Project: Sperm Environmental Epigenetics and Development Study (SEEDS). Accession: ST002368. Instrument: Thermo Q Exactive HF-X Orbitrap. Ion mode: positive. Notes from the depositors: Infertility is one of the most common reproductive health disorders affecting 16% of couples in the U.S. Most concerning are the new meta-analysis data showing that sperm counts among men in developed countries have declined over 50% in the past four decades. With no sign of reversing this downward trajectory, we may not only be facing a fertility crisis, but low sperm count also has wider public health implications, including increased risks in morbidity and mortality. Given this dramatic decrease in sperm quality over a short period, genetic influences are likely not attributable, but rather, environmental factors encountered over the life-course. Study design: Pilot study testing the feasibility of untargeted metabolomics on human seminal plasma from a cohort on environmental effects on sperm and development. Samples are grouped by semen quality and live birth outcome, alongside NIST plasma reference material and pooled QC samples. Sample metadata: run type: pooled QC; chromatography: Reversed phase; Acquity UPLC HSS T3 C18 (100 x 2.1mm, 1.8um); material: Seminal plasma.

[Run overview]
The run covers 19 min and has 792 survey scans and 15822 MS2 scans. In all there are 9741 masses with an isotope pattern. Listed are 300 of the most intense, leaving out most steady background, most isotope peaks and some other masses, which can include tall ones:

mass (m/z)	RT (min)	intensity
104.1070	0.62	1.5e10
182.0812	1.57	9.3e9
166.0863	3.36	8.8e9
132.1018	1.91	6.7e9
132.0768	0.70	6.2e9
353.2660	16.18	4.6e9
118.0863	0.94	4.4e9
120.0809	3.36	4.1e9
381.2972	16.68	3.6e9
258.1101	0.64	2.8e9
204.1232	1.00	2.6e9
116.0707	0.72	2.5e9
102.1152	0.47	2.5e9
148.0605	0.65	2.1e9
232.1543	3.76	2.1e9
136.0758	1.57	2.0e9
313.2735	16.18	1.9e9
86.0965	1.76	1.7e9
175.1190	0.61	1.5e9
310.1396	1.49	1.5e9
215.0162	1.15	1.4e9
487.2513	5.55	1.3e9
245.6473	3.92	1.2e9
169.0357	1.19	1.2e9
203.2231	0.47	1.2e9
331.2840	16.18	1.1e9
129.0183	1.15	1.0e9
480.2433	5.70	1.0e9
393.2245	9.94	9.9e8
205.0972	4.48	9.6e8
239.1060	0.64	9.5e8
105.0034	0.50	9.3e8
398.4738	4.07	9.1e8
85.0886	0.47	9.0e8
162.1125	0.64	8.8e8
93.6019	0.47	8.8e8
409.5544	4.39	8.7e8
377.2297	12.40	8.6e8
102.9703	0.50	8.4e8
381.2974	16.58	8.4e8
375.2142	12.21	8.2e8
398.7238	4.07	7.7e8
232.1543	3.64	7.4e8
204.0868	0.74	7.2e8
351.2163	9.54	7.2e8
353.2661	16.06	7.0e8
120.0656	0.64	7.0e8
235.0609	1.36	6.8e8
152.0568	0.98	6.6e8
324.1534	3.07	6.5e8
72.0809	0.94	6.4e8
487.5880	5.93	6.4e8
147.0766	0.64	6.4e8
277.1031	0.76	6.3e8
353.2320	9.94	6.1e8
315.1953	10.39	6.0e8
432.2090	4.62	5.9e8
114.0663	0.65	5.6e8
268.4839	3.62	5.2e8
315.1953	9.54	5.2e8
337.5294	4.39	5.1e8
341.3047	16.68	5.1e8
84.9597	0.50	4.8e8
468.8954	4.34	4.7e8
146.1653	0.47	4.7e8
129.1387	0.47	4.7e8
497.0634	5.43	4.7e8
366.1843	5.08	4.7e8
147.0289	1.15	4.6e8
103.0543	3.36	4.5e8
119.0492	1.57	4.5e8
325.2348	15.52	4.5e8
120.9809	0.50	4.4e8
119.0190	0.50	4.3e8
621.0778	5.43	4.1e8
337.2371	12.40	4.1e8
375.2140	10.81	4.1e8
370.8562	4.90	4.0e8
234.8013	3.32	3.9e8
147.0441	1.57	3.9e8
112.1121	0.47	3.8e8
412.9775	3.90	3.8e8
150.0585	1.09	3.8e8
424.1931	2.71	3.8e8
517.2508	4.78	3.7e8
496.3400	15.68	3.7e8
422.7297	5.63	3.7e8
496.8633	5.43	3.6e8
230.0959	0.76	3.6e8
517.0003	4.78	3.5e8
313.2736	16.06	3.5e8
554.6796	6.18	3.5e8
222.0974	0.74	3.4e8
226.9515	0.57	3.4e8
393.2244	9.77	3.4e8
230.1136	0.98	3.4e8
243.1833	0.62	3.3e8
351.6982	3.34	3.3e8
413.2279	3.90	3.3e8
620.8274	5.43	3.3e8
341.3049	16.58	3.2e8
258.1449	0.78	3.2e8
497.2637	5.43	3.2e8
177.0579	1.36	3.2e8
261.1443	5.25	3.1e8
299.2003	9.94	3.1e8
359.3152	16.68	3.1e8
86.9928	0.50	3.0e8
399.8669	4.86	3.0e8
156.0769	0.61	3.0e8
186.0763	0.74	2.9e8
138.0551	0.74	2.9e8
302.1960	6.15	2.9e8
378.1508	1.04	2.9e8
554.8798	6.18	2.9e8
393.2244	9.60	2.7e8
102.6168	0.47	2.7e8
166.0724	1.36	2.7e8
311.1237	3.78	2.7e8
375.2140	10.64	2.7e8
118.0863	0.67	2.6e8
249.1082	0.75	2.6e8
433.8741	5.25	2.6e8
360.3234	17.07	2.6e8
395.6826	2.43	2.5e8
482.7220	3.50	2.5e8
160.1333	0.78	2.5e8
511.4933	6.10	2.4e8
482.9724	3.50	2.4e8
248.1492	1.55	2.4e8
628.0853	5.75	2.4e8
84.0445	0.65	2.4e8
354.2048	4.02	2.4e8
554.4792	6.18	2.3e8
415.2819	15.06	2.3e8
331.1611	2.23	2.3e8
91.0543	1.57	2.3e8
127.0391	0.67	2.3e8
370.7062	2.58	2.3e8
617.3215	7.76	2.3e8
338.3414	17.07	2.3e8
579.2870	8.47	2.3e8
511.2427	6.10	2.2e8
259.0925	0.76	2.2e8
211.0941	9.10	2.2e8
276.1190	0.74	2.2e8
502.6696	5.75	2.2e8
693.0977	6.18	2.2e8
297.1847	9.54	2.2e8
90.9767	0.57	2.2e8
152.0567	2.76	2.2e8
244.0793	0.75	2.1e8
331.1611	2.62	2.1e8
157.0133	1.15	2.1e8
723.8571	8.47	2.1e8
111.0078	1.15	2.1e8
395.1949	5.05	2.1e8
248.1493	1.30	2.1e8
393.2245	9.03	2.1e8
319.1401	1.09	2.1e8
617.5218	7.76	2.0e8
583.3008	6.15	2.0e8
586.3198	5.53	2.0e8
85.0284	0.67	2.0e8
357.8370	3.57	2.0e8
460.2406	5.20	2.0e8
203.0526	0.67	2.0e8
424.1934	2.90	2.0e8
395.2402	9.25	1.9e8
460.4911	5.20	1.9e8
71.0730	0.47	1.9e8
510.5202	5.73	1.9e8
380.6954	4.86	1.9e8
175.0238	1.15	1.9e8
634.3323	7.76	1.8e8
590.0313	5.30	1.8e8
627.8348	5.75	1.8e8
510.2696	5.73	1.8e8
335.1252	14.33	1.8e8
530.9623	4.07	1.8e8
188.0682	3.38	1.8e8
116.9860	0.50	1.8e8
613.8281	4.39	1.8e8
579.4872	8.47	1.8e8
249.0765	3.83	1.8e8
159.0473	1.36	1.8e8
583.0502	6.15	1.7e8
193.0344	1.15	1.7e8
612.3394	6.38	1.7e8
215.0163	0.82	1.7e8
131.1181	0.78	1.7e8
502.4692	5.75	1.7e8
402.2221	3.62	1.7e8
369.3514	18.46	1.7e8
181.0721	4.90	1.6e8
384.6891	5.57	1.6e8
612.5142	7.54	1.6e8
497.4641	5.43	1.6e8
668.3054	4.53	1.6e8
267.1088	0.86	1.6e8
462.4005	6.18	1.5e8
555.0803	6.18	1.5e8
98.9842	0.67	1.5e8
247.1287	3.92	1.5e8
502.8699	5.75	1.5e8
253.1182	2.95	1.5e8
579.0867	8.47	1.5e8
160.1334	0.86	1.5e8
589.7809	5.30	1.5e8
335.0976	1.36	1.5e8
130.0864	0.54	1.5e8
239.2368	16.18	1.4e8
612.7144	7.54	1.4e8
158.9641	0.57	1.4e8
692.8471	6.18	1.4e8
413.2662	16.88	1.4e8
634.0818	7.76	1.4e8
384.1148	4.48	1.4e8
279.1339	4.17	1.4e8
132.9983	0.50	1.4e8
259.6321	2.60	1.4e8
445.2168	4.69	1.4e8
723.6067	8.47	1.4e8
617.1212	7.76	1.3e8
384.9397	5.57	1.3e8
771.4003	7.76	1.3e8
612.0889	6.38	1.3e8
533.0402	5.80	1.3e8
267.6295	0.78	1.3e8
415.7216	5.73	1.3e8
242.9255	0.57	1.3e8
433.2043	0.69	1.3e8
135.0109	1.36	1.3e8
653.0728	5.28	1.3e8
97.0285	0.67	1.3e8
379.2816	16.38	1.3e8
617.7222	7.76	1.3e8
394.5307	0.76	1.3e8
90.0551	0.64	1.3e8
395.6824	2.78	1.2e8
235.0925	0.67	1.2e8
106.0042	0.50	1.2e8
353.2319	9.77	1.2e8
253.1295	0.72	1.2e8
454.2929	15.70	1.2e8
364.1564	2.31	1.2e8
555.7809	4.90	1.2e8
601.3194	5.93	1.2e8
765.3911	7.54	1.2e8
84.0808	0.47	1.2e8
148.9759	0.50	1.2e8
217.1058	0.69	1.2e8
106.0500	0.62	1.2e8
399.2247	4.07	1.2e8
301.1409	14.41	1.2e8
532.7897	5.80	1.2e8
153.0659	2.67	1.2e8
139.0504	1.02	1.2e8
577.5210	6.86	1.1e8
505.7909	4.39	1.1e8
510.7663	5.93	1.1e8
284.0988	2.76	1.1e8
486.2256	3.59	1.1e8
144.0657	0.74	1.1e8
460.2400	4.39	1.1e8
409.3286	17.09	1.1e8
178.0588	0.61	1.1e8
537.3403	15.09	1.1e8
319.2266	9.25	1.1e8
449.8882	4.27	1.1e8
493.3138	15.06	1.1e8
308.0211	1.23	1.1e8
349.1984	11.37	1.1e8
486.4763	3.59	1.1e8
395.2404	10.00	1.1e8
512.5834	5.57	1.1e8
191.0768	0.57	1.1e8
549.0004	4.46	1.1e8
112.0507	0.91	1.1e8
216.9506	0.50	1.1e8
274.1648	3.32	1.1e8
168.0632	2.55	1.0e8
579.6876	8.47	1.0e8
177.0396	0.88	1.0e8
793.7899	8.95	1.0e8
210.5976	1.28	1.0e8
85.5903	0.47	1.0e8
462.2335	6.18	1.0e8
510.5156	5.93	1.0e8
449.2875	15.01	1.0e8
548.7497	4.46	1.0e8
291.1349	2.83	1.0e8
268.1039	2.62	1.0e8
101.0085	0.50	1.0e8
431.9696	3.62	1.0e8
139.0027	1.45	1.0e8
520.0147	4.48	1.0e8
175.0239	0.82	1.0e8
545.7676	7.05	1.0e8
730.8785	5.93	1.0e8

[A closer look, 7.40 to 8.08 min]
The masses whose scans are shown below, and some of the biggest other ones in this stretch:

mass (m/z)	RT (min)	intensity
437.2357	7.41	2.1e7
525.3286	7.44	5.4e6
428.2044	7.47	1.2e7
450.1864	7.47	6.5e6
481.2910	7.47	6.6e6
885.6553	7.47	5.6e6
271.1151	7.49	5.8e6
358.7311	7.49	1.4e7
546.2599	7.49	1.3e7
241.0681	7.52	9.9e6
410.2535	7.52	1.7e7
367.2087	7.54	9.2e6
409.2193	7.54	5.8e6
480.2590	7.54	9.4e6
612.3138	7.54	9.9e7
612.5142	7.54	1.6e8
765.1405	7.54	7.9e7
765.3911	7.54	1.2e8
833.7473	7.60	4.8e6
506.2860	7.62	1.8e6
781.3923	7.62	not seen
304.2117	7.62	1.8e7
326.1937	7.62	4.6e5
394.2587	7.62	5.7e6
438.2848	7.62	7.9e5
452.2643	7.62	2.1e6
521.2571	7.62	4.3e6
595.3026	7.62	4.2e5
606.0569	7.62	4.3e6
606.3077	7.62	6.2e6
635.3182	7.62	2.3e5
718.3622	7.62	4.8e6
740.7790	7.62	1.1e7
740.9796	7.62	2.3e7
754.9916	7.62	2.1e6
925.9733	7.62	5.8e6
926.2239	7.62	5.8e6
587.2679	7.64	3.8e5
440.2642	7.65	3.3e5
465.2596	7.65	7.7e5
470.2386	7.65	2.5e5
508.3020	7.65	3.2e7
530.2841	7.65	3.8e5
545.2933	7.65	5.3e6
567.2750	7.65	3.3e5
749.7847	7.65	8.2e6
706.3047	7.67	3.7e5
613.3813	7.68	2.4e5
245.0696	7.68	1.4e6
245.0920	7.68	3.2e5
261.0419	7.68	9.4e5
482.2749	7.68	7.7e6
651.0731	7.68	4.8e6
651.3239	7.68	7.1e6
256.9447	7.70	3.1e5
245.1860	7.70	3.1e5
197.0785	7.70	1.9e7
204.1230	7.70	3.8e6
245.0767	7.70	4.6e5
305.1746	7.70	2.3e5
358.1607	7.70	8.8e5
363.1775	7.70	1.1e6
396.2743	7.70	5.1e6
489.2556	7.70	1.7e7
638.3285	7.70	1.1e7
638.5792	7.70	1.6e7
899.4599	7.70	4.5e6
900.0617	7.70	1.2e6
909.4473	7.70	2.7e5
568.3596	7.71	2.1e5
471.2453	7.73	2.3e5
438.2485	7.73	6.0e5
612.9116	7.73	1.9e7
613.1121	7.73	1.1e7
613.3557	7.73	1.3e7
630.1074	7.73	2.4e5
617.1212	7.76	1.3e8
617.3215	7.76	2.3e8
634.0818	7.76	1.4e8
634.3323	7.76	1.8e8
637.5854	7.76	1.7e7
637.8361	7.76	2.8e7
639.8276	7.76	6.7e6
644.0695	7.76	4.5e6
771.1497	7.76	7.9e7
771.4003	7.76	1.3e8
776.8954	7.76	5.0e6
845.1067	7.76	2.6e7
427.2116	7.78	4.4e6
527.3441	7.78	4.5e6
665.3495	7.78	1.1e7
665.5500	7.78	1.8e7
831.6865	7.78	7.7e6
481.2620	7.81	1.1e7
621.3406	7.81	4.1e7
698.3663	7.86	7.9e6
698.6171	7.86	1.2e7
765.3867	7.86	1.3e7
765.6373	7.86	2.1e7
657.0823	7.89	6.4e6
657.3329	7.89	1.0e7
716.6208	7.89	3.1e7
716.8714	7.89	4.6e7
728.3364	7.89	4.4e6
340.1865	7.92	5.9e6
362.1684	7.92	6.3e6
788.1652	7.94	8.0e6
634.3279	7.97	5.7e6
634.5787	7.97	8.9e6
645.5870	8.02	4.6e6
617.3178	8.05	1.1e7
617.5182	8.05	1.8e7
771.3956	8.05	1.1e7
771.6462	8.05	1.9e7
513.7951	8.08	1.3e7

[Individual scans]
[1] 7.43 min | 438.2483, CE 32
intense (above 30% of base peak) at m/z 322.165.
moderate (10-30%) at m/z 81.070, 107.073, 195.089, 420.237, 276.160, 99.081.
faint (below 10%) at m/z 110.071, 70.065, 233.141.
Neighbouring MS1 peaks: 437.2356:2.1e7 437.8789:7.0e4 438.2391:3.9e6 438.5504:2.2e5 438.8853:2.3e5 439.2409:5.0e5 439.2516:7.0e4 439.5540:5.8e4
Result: Ranked ion formulas (unconfirmed): C23H36NO7+, score 0.94. If right, neutral C23H35NO7, [M+H]+. Under C23H36NO7+: assigned ions: 420.237 C23H34NO6+, 322.165 C17H24NO5+, 276.160 C16H22NO3+, 99.081 C6H11O+, 81.070 C6H9+, 70.065 C4H8N+. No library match. The spectrum may be mixed.

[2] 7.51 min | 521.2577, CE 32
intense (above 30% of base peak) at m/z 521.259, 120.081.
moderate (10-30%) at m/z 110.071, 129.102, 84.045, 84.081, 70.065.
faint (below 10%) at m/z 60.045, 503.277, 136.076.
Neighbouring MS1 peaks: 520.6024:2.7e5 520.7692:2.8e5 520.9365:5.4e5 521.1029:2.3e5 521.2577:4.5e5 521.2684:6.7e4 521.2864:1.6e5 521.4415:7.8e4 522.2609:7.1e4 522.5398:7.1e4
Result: Low-mass fragments fit 136.076 C8H10NO+, 129.102 C6H13N2O+, 120.081 C8H10N+, 110.071 C5H8N3+, 84.081 C5H10N+, 84.045 C4H6NO+, 70.065 C4H8N+, 60.045 C2H6NO+. Formula: undetermined. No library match. The spectrum may be mixed.

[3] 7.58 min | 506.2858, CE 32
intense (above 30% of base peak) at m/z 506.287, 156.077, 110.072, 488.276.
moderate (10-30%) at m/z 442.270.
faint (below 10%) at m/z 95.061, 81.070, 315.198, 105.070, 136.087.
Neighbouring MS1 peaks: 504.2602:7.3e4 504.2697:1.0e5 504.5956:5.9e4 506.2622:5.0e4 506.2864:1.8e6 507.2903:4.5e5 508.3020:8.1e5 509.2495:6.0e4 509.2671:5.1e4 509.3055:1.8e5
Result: Ion C26H40N3O7+, likely [M+H]+ of C26H39N3O7; structure open.
Fragment ions:
  m/z 506.287 C26H40N3O7+ precursor
  m/z 488.276 C26H38N3O6+ loss of H2O
  m/z 442.270 C25H36N3O4+ loss of CH2O2 + H2O
  m/z 156.077 C6H10N3O2+
  m/z 110.072 C5H8N3+
  m/z 95.061 C5H7N2+

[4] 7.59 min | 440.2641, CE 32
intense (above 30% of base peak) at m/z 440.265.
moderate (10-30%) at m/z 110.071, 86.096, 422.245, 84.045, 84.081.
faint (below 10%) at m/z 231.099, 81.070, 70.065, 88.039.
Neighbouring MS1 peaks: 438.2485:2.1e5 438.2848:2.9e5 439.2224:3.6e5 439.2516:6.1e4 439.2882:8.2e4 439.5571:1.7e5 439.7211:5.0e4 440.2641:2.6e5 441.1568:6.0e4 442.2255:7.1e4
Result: Ion formula probably C23H38NO7+. A better scan would help confirm this.
Fragment ions:
  m/z 440.265 C23H38NO7+ precursor
  m/z 88.039 C3H6NO2+
  m/z 86.096 C5H12N+
  m/z 84.081 C5H10N+
  m/z 84.045 C4H6NO+
  m/z 81.070 C6H9+
  m/z 70.065 C4H8N+
Ranked candidates for C23H37NO7 [M+H]+:
  CCN1CC2(COC)CCC(O)C34C2CC(O)(C13)C1(O)CC(OC)C2CC4C1(O)C2O (17%)
  CCN1CC2(COC)CCC(OC)C34C2CC(O)(C13)C1(O)CC(O)C2CC4C1(O)C2O (10%)
  CCN1CC2(CO)CCC(O)C34C1C(C(OC)C23)C1(O)CC(OC)C2CC4(O)C1C2O (6%)
  CCN1CC2(COC)CCC(O)C34C5CC6C(OC)CC(O)(C5C6O)C(O)(C(O)C23)C14 (5%)
  CCN1CC2(COC)CCC(O)C34C1C(CC23)C1(O)C(O)C(OC)C2CC4C1(O)C2O (3%)
  none of these (59%)

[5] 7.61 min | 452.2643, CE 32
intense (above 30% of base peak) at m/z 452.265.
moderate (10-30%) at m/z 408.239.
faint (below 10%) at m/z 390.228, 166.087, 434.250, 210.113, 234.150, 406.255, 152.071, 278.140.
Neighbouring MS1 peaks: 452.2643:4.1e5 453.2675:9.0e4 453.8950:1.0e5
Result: Ion formula probably C24H38NO7+.
Fragment ions:
  m/z 452.265 C24H38NO7+ precursor
  m/z 408.239 C22H34NO6+ loss of C2H4O
  m/z 390.228 C22H32NO5+ loss of C2H6O2
  m/z 234.150 C14H20NO2+
  m/z 210.113 C11H16NO3+
  m/z 166.087 C9H12NO2+
  m/z 152.071 C8H10NO2+

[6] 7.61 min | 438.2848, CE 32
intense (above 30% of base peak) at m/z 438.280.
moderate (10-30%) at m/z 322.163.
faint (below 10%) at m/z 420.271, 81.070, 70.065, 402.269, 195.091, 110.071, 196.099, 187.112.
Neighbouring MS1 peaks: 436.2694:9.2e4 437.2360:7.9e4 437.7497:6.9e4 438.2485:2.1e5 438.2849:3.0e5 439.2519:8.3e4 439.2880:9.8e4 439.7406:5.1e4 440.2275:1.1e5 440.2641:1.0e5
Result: Low-mass fragments fit 110.071 C5H8N3+, 81.070 C6H9+, 70.065 C4H8N+. Formula: undetermined. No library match. The spectrum may be mixed.

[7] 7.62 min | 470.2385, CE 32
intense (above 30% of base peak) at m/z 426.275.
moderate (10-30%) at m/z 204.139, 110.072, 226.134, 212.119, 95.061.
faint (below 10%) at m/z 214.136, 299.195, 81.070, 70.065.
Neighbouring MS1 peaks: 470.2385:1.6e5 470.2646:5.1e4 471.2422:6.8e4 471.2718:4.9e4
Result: Low-mass fragments fit 110.072 C5H8N3+, 95.061 C5H7N2+, 81.070 C6H9+, 70.065 C4H8N+. Formula: undetermined. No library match.

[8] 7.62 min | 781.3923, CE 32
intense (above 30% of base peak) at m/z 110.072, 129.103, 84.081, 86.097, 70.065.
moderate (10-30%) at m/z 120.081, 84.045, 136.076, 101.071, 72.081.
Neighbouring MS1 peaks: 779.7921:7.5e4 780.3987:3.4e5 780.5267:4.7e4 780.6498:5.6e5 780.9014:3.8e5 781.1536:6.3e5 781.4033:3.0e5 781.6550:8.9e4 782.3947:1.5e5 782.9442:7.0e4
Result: Low-mass fragments fit 136.076 C8H10NO+, 129.103 C6H13N2O+, 120.081 C8H10N+, 110.072 C5H8N3+, 101.071 C4H9N2O+, 86.097 C5H12N+, 84.081 C5H10N+, 84.045 C4H6NO+, 72.081 C4H10N+, 70.065 C4H8N+. Formula: undetermined. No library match.

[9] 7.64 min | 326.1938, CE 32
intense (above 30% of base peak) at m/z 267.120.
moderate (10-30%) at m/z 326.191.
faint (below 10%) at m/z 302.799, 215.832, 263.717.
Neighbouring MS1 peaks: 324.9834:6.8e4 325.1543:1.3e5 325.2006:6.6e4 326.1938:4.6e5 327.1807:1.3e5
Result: Ion formula probably C15H29NNaO5+.
Fragment ions:
  m/z 326.191 C15H29NNaO5+ precursor
  m/z 267.120 C12H20NaO5+ loss of C3H9N

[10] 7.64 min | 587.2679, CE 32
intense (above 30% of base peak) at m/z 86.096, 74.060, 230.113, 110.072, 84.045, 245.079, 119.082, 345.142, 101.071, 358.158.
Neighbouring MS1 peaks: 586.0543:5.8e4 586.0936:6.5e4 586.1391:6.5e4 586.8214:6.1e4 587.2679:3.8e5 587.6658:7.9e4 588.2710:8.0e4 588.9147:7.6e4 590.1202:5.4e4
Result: Low-mass fragments fit 110.072 C5H8N3+, 101.071 C4H9N2O+, 86.096 C5H12N+, 84.045 C4H6NO+, 74.060 C3H8NO+. Formula: undetermined. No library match.

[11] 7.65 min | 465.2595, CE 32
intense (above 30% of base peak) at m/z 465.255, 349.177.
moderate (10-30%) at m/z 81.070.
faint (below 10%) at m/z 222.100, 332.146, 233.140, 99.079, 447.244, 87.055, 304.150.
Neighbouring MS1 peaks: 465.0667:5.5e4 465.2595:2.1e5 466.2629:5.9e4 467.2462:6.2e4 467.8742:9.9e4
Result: Low-mass fragments fit 87.055 C3H7N2O+, 81.070 C6H9+. Formula: undetermined. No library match.

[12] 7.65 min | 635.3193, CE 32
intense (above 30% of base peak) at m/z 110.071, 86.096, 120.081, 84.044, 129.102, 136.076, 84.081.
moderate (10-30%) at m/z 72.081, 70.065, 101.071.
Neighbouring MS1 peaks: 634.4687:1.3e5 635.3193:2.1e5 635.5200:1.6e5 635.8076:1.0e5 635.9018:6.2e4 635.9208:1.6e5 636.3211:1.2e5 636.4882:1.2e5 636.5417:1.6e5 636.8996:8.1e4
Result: Low-mass fragments fit 136.076 C8H10NO+, 129.102 C6H13N2O+, 120.081 C8H10N+, 110.071 C5H8N3+, 101.071 C4H9N2O+, 86.096 C5H12N+, 84.081 C5H10N+, 84.044 C4H6NO+, 72.081 C4H10N+, 70.065 C4H8N+. Formula: undetermined. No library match. The spectrum may be mixed.

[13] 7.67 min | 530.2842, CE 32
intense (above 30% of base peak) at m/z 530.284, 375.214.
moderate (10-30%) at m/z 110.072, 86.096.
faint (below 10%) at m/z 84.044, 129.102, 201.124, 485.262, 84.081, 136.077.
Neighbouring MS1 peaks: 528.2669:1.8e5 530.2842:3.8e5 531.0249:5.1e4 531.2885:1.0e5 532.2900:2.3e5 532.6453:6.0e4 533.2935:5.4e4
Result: Ion C26H41N3NaO7+, likely [M+Na]+ of C26H41N3O7; structure open. This ion alone may not settle the call.
Fragment ions:
  m/z 530.284 C26H41N3NaO7+ precursor
  m/z 485.262 C25H38N2NaO6+ loss of CH3NO
  m/z 201.124 C9H17N2O3+
  m/z 129.102 C6H13N2O+
  m/z 110.072 C5H8N3+
  m/z 86.096 C5H12N+
  m/z 84.081 C5H10N+
  m/z 84.044 C4H6NO+

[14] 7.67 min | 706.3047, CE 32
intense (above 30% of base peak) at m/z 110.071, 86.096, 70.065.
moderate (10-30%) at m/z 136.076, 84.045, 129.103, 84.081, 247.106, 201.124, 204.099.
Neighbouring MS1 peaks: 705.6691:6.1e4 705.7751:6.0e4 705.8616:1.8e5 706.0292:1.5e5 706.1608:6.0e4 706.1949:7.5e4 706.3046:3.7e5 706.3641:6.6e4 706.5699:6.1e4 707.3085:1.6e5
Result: Low-mass fragments fit 136.076 C8H10NO+, 129.103 C6H13N2O+, 110.071 C5H8N3+, 86.096 C5H12N+, 84.081 C5H10N+, 84.045 C4H6NO+, 70.065 C4H8N+. Formula: undetermined. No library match. The spectrum may be mixed.

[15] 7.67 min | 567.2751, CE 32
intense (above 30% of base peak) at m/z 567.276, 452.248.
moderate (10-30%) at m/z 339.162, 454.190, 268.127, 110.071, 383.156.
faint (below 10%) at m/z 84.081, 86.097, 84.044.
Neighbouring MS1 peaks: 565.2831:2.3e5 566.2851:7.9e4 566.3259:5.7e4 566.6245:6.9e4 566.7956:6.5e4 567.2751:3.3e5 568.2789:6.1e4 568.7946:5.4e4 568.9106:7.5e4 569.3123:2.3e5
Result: Ion formula probably C23H40N6NaO9+.
Fragment ions:
  m/z 567.276 C23H40N6NaO9+ precursor
  m/z 454.190 C17H29N5NaO8+
  m/z 452.248 C19H35N5NaO6+
  m/z 383.156 C16H23N4O7+
  m/z 339.162 C10H23N6O7+
  m/z 268.127 C10H19N3NaO4+
  m/z 110.071 C5H8N3+
  m/z 86.097 C5H12N+
  m/z 84.081 C5H10N+
  m/z 84.044 C4H6NO+

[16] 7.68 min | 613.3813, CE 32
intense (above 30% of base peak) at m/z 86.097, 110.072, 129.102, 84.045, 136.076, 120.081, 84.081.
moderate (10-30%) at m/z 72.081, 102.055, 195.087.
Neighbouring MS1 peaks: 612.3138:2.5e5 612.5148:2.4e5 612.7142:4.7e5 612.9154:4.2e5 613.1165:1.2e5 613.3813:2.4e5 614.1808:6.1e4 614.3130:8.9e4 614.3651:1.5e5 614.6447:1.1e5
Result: Low-mass fragments fit 136.076 C8H10NO+, 129.102 C6H13N2O+, 120.081 C8H10N+, 110.072 C5H8N3+, 102.055 C4H8NO2+, 86.097 C5H12N+, 84.081 C5H10N+, 84.045 C4H6NO+, 72.081 C4H10N+. Ranked ion formulas (unconfirmed): C30H53N4O9+, score 0.38; C27H55N6NaO6P+, score 0.16. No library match. The spectrum may be mixed.

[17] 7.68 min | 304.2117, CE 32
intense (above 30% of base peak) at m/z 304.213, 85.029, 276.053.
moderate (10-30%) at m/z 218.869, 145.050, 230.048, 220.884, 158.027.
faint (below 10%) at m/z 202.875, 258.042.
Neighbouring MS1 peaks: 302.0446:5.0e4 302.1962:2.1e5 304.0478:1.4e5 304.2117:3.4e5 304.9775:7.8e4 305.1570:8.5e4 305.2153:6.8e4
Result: [M+H]+ of CAR 8:0;O, C15H29NO5 (rule-based lipid annotation). The places of the oxygens and of any double bond are not determined.
Fragment ions:
  m/z 304.213 C15H30NO5+ precursor
  m/z 145.050 C6H9O4+
  m/z 85.029 C4H5O2+

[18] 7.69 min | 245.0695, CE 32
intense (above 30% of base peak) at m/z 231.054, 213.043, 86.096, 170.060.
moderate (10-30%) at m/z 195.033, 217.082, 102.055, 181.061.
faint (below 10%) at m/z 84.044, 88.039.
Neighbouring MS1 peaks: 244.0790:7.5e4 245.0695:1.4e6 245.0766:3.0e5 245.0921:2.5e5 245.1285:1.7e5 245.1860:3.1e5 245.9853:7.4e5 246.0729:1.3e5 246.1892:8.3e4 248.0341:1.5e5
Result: Losses from the precursor: CH4O to 213.043. Low-mass fragments fit 102.055 C4H8NO2+, 88.039 C3H6NO2+, 86.096 C5H12N+, 84.044 C4H6NO+. Formula: undetermined. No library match.

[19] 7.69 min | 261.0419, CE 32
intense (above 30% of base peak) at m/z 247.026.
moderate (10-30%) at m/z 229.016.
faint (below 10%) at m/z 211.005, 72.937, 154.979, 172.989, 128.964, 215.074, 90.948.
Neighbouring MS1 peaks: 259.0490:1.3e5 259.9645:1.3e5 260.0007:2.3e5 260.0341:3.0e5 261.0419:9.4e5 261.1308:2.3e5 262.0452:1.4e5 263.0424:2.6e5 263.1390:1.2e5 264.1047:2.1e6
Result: Losses from the precursor: CH4O to 229.016. Ranked ion formulas (unconfirmed): C9H10N4NaO2S+, score 0.12. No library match.

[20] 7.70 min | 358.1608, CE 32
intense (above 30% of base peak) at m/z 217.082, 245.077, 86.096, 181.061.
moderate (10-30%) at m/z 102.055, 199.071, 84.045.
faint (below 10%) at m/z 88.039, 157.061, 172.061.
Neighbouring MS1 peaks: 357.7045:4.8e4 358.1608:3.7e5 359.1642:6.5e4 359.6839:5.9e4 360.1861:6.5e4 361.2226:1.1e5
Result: Ion formula probably C15H24N3O7+.
Fragment ions:
  m/z 245.077 C9H13N2O6+
  m/z 217.082 C8H13N2O5+
  m/z 199.071 C8H11N2O4+
  m/z 181.061 C8H9N2O3+
  m/z 172.061 C7H10NO4+
  m/z 157.061 C6H9N2O3+
  m/z 102.055 C4H8NO2+
  m/z 88.039 C3H6NO2+
  m/z 86.096 C5H12N+
  m/z 84.045 C4H6NO+

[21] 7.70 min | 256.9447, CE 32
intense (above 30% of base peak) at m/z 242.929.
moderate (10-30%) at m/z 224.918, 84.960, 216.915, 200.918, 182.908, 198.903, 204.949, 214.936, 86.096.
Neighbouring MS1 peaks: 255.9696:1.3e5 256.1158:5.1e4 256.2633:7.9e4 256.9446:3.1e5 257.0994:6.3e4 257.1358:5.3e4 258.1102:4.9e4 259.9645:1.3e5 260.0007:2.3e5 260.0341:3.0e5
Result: Reads as inorganic or metal-containing ion.

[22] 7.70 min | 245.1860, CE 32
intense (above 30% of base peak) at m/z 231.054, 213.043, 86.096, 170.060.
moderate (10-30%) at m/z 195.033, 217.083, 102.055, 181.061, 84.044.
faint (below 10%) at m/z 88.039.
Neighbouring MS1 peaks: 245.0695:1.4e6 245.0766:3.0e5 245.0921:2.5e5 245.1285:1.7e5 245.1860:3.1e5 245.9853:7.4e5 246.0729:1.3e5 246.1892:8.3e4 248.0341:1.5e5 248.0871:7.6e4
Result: Ion formula C12H25N2O3+; adduct and structure open. A better scan would help confirm this. Some main peaks are unassigned, so the spectrum may be mixed. The spectrum may be mixed.

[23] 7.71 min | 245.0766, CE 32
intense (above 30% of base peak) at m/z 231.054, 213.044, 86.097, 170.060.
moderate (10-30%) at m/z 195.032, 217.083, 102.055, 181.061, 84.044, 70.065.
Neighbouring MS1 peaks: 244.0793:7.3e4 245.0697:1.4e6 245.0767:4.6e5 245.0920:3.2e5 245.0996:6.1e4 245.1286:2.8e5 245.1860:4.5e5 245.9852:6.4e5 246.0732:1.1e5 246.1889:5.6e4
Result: Appears at about the same time as scan 20, which has this ion among its fragments, so it may be a piece broken off in the ion source. Without that clue: Ion formula probably C9H13N2O6+. The call may need more than this one scan. Some main peaks are unassigned, so the spectrum may be mixed. The spectrum may be mixed.

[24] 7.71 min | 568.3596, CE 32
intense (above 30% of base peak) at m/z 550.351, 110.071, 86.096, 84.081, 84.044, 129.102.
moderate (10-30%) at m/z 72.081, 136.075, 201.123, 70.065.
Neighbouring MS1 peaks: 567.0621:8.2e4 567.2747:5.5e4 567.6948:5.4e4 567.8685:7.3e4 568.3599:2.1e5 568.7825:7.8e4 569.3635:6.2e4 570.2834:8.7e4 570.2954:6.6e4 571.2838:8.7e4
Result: Low-mass fragments fit 129.102 C6H13N2O+, 110.071 C5H8N3+, 86.096 C5H12N+, 84.081 C5H10N+, 84.044 C4H6NO+, 72.081 C4H10N+, 70.065 C4H8N+. Formula: undetermined. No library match. The spectrum may be mixed.

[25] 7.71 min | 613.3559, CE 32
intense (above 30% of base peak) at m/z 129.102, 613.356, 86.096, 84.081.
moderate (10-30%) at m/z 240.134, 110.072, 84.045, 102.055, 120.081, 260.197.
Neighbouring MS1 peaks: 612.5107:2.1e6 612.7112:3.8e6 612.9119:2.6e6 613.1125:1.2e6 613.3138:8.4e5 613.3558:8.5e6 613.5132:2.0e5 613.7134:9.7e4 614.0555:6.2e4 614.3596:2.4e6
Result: Ion C28H49N6O9+, likely [M+H]+ of C28H48N6O9; structure open. The spectrum may be mixed.
Fragment ions:
  m/z 613.356 C28H49N6O9+ precursor
  m/z 260.197 C12H26N3O3+
  m/z 240.134 C11H18N3O3+
  m/z 129.102 C6H13N2O+
  m/z 120.081 C8H10N+
  m/z 110.072 C5H8N3+
  m/z 102.055 C4H8NO2+
  m/z 86.096 C5H12N+
  m/z 84.081 C5H10N+
  m/z 84.045 C4H6NO+

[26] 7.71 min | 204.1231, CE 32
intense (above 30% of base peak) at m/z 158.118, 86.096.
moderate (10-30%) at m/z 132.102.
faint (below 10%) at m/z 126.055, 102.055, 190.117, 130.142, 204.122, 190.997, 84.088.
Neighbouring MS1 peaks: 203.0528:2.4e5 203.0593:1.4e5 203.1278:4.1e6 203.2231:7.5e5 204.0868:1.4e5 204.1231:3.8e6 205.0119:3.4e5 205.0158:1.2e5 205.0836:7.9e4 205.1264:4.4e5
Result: Ion formula C9H18NO4+; adduct and structure open. Likely class: Carboxylic acids and derivatives.
Fragment ions:
  m/z 204.122 C9H18NO4+ precursor
  m/z 158.118 C8H16NO2+ loss of CH2O2
  m/z 132.102 C6H14NO2+ loss of C3H4O2
  m/z 126.055 C6H8NO2+
  m/z 102.055 C4H8NO2+
  m/z 86.096 C5H12N+

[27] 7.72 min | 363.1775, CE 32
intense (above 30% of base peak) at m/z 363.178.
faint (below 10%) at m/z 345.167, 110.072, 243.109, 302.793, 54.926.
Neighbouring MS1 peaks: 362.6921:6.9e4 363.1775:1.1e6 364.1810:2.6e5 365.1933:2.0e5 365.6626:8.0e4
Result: Ion formula probably C18H28NaO6+. A better scan would help confirm this.
Fragment ions:
  m/z 363.178 C18H28NaO6+ precursor
  m/z 345.167 C18H26NaO5+ loss of H2O

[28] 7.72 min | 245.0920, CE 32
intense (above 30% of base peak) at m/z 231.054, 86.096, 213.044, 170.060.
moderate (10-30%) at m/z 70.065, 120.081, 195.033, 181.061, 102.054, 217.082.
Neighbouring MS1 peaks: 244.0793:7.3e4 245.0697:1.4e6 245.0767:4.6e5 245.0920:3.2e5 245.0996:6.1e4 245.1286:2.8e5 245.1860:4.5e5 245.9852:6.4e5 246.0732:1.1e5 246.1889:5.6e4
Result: Ion formula probably C13H13N2O3+. The call may need more than this one scan. The spectrum may be mixed.

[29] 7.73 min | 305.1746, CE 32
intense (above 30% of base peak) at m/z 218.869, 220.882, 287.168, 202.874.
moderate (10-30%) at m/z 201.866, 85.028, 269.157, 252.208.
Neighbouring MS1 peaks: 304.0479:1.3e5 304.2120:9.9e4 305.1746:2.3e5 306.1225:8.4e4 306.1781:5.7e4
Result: Ion formula probably C18H25O4+. The call may need more than this one scan.

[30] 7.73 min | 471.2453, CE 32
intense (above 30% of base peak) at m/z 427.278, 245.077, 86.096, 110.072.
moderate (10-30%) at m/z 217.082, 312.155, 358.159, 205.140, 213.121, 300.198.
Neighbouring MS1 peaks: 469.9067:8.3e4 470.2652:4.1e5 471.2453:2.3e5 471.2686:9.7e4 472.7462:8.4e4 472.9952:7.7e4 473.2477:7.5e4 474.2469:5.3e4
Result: Ion C21H35N4O8+, likely [M+H-H2O]+ of C21H36N4O9; structure open. A better scan would help confirm this.
Fragment ions:
  m/z 312.155 C14H22N3O5+
  m/z 245.077 C9H13N2O6+
  m/z 217.082 C8H13N2O5+
  m/z 110.072 C5H8N3+
  m/z 86.096 C5H12N+

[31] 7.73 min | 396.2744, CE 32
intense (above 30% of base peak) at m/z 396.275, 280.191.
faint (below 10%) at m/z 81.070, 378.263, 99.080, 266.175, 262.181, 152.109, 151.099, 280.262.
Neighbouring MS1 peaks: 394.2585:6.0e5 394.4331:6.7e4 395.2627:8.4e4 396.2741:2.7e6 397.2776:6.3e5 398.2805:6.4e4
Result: Ion formula probably C22H38NO5+.
Fragment ions:
  m/z 396.275 C22H38NO5+ precursor
  m/z 378.263 C22H36NO4+ loss of H2O
  m/z 280.191 C16H26NO3+
  m/z 266.175 C15H24NO3+
  m/z 262.181 C16H24NO2+
  m/z 99.080 C6H11O+
  m/z 81.070 C6H9+

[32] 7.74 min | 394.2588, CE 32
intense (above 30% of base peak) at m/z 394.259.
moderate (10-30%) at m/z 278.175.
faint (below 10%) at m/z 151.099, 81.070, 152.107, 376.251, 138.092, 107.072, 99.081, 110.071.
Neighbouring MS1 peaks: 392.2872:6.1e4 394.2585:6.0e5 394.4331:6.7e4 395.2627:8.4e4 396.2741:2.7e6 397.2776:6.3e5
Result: Ion formula C22H36NO5+; adduct and structure open.
Fragment ions:
  m/z 394.259 C22H36NO5+ precursor
  m/z 278.175 C16H24NO3+
  m/z 152.107 C9H14NO+
  m/z 151.099 C9H13NO+•
  m/z 138.092 C8H12NO+
  m/z 107.072 C7H9N+•
  m/z 99.081 C6H11O+
  m/z 81.070 C6H9+

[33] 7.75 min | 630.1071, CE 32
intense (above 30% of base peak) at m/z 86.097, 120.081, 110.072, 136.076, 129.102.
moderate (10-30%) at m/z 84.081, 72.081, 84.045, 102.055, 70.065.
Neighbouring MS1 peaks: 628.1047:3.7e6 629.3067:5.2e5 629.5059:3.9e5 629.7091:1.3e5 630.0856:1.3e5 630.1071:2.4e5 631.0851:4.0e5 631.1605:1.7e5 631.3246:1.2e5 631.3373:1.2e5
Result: Low-mass fragments fit 136.076 C8H10NO+, 129.102 C6H13N2O+, 120.081 C8H10N+, 110.072 C5H8N3+, 102.055 C4H8NO2+, 86.097 C5H12N+, 84.081 C5H10N+, 84.045 C4H6NO+, 72.081 C4H10N+, 70.065 C4H8N+. Formula: undetermined. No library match. The spectrum may be mixed.

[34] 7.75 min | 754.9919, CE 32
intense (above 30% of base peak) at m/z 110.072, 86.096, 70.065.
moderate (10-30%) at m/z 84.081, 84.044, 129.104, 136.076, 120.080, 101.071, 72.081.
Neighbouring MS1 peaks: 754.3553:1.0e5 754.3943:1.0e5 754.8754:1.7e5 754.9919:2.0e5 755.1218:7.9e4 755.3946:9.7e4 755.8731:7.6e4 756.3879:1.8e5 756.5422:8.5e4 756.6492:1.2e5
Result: Low-mass fragments fit 136.076 C8H10NO+, 120.080 C8H10N+, 110.072 C5H8N3+, 101.071 C4H9N2O+, 86.096 C5H12N+, 84.081 C5H10N+, 84.044 C4H6NO+, 72.081 C4H10N+, 70.065 C4H8N+. Formula: undetermined. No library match. The spectrum may be mixed.

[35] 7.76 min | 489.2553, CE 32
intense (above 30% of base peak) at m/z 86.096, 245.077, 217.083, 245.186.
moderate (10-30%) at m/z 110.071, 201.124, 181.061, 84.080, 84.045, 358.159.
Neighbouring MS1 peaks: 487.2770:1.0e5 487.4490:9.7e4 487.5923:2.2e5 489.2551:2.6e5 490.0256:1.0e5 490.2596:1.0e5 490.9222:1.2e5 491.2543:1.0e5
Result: Ion C21H37N4O9+, likely [M+H]+ of C21H36N4O9; structure open. Likely class: Polypeptides.
Fragment ions:
  m/z 245.186 C12H25N2O3+
  m/z 245.077 C9H13N2O6+
  m/z 217.083 C8H13N2O5+
  m/z 201.124 C9H17N2O3+
  m/z 181.061 C8H9N2O3+
  m/z 110.071 C5H8N3+
  m/z 86.096 C5H12N+
  m/z 84.080 C5H10N+
  m/z 84.045 C4H6NO+

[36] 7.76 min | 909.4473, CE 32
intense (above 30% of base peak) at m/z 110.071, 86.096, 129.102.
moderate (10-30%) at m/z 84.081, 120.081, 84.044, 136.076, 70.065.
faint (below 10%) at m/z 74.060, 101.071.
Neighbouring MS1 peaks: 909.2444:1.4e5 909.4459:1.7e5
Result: Low-mass fragments fit 136.076 C8H10NO+, 120.081 C8H10N+, 110.071 C5H8N3+, 101.071 C4H9N2O+, 86.096 C5H12N+, 84.081 C5H10N+, 84.044 C4H6NO+, 74.060 C3H8NO+, 70.065 C4H8N+. Formula: undetermined. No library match.

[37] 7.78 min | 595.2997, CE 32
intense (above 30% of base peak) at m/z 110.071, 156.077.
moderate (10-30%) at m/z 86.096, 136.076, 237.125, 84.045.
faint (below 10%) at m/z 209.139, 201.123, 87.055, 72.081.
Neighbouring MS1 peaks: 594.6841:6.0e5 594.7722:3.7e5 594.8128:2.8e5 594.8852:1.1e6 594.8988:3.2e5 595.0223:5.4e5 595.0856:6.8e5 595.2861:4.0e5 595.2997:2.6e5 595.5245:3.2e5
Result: Low-mass fragments fit 156.077 C6H10N3O2+, 136.076 C8H10NO+, 110.071 C5H8N3+, 87.055 C3H7N2O+, 86.096 C5H12N+, 84.045 C4H6NO+, 72.081 C4H10N+. Formula: undetermined. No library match. The spectrum may be mixed.

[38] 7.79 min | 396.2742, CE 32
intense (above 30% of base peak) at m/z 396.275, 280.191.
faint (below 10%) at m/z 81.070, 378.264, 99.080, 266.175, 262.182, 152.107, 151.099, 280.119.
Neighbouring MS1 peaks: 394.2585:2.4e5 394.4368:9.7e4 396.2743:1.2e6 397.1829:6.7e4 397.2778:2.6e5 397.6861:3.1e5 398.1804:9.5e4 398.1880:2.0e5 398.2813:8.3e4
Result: Ion formula probably C22H38NO5+.
Fragment ions:
  m/z 396.275 C22H38NO5+ precursor
  m/z 378.264 C22H36NO4+ loss of H2O
  m/z 280.191 C16H26NO3+
  m/z 266.175 C15H24NO3+
  m/z 152.107 C9H14NO+
  m/z 99.080 C6H11O+
  m/z 81.070 C6H9+

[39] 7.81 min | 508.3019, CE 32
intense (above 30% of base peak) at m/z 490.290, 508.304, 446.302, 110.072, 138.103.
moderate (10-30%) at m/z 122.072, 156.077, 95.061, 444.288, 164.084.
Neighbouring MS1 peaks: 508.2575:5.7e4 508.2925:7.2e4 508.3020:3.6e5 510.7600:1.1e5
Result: Comes out with scan 13, and together they fit one molecule, C26H41N3O7, as [M+Na]+ there and [M+H]+ here. The ion is then C26H42N3O7+.
Fragment ions:
  m/z 508.304 C26H42N3O7+ precursor
  m/z 490.290 C26H40N3O6+ loss of H2O
  m/z 446.302 C25H40N3O4+ loss of CH2O3
  m/z 164.084 C10H12O2+•
  m/z 156.077 C6H10N3O2+
  m/z 138.103 C7H12N3+
  m/z 122.072 C6H8N3+
  m/z 110.072 C5H8N3+
  m/z 95.061 C5H7N2+

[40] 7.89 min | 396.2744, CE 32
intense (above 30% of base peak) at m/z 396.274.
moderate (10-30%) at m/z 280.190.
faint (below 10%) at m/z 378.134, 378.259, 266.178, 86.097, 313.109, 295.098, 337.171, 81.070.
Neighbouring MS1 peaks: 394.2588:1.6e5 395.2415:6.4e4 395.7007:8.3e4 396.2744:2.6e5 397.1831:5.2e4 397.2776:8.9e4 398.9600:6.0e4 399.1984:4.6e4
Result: Ion formula probably C22H38NO5+.

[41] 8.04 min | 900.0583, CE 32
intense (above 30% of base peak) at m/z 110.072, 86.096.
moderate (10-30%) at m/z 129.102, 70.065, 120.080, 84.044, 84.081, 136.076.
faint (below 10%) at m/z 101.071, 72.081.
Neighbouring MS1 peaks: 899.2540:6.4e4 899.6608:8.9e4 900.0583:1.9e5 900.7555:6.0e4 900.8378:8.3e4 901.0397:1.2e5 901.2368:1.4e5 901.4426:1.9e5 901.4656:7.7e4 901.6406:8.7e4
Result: Low-mass fragments fit 136.076 C8H10NO+, 129.102 C6H13N2O+, 120.080 C8H10N+, 110.072 C5H8N3+, 101.071 C4H9N2O+, 86.096 C5H12N+, 84.081 C5H10N+, 84.044 C4H6NO+, 72.081 C4H10N+, 70.065 C4H8N+. Formula: undetermined. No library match.

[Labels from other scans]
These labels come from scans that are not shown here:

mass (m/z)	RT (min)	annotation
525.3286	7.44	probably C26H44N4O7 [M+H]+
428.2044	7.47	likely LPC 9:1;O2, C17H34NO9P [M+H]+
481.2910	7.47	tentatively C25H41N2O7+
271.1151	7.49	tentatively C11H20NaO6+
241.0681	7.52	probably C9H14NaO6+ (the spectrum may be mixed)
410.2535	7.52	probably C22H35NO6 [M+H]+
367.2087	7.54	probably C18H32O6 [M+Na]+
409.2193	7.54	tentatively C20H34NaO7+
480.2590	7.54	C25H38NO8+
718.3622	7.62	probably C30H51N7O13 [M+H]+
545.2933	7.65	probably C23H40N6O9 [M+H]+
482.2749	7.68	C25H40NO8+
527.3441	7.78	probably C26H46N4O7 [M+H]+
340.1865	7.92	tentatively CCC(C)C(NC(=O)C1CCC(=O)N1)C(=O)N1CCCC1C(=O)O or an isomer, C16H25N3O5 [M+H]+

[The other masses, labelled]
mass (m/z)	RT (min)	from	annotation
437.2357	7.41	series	likely an ethoxylated polymer, in a series with steps of C2H4O
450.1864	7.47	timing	probably [M+Na]+ of the molecule that gives 428.2044 (likely LPC 9:1;O2)
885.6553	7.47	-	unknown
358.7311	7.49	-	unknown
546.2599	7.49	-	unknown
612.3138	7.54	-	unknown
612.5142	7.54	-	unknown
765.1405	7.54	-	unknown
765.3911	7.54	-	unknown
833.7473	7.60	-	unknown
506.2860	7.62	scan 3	probably C26H39N3O7 [M+H]+
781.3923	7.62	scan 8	unknown
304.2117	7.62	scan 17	CAR 8:0;O, C15H29NO5 [M+H]+
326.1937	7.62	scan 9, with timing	probably [M+Na]+ of the molecule that gives 304.2117 (CAR 8:0;O)
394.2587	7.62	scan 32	C22H36NO5+
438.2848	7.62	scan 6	unknown
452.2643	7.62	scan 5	tentatively C24H38NO7+
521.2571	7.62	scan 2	unknown
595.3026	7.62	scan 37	unknown
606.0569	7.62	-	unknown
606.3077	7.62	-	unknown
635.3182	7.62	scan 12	unknown
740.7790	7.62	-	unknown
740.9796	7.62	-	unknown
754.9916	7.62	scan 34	unknown
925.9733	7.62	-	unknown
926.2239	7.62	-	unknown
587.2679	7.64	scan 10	unknown
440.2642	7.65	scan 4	tentatively C23H38NO7+
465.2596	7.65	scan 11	unknown
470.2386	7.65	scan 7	unknown
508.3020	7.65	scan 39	probably C26H41N3O7 [M+H]+
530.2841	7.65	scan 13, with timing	probably [M+Na]+ of the molecule that gives 508.3020 (C26H41N3O7)
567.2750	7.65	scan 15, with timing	probably [M+Na]+ of the molecule that gives 545.2933 (C23H40N6O9)
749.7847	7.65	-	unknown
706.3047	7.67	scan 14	unknown
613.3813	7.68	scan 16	unknown
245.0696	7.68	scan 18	unknown
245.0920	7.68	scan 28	tentatively C13H13N2O3+ (the spectrum may be mixed)
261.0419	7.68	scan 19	unknown
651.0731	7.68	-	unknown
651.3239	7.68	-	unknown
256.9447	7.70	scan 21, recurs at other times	probably an inorganic or metal-containing ion (perhaps background, or a peak's tail)
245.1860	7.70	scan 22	probably C12H25N2O3+ (the spectrum may be mixed)
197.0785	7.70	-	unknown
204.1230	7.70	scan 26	C9H18NO4+
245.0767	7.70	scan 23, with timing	C9H13N2O6+, probably an in-source fragment of the molecule that gives 489.2556 (C21H36N4O9)
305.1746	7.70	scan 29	tentatively C18H25O4+
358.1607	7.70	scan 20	tentatively C15H24N3O7+
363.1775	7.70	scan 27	tentatively C18H28NaO6+
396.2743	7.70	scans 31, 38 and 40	tentatively C22H38NO5+
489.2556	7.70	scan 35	probably C21H36N4O9 [M+H]+
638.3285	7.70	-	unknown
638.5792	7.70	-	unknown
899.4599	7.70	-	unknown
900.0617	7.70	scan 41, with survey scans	probably an isotope peak of 899.0590
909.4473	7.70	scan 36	unknown
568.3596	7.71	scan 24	unknown
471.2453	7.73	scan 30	probably C21H36N4O9 [M+H-H2O]+
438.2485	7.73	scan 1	unknown
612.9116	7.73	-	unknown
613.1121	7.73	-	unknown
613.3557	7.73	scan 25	probably C28H48N6O9 [M+H]+ (the spectrum may be mixed)
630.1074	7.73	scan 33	unknown
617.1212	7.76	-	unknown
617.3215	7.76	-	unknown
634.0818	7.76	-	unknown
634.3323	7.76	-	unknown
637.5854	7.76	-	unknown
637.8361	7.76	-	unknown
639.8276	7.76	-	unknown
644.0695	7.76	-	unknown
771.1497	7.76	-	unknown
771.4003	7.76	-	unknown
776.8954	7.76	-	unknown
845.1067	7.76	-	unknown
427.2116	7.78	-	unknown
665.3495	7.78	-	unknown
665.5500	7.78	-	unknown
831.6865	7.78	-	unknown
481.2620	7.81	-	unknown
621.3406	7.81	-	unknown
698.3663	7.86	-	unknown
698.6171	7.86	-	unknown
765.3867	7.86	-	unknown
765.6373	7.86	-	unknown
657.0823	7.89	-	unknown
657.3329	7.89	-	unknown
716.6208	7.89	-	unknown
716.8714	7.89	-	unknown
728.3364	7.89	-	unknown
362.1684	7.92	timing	probably [M+Na]+ of the molecule that gives 340.1865 (tentatively CCC(C)C(NC(=O)C1CCC(=O)N1)C(=O)N1CCCC1C(=O)O or an isomer)
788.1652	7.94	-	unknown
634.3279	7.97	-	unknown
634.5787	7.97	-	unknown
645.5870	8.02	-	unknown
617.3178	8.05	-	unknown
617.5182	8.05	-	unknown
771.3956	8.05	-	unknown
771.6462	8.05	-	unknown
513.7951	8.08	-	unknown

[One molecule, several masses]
- At 7.47 min, 2 masses probably come from one molecule, likely LPC 9:1;O2 (C17H34NO9P): 428.2044 [M+H]+ and 450.1864 [M+Na]+.
- At 7.62 min, 2 masses probably come from one molecule, CAR 8:0;O (C15H29NO5): 304.2117 [M+H]+ and 326.1937 [M+Na]+.
- At 7.65 min, 2 masses probably come from one molecule, C26H41N3O7: 508.3020 [M+H]+ and 530.2841 [M+Na]+.
- At 7.65 min, 2 masses probably come from one molecule, C23H40N6O9: 545.2933 [M+H]+ and 567.2750 [M+Na]+.
- At 7.70 min, 2 masses probably come from one molecule, C21H36N4O9: 489.2556 [M+H]+ and 245.0767 fragment.
- At 7.92 min, 2 masses probably come from one molecule, tentatively CCC(C)C(NC(=O)C1CCC(=O)N1)C(=O)N1CCCC1C(=O)O or an isomer (C16H25N3O5): 340.1865 [M+H]+ and 362.1684 [M+Na]+.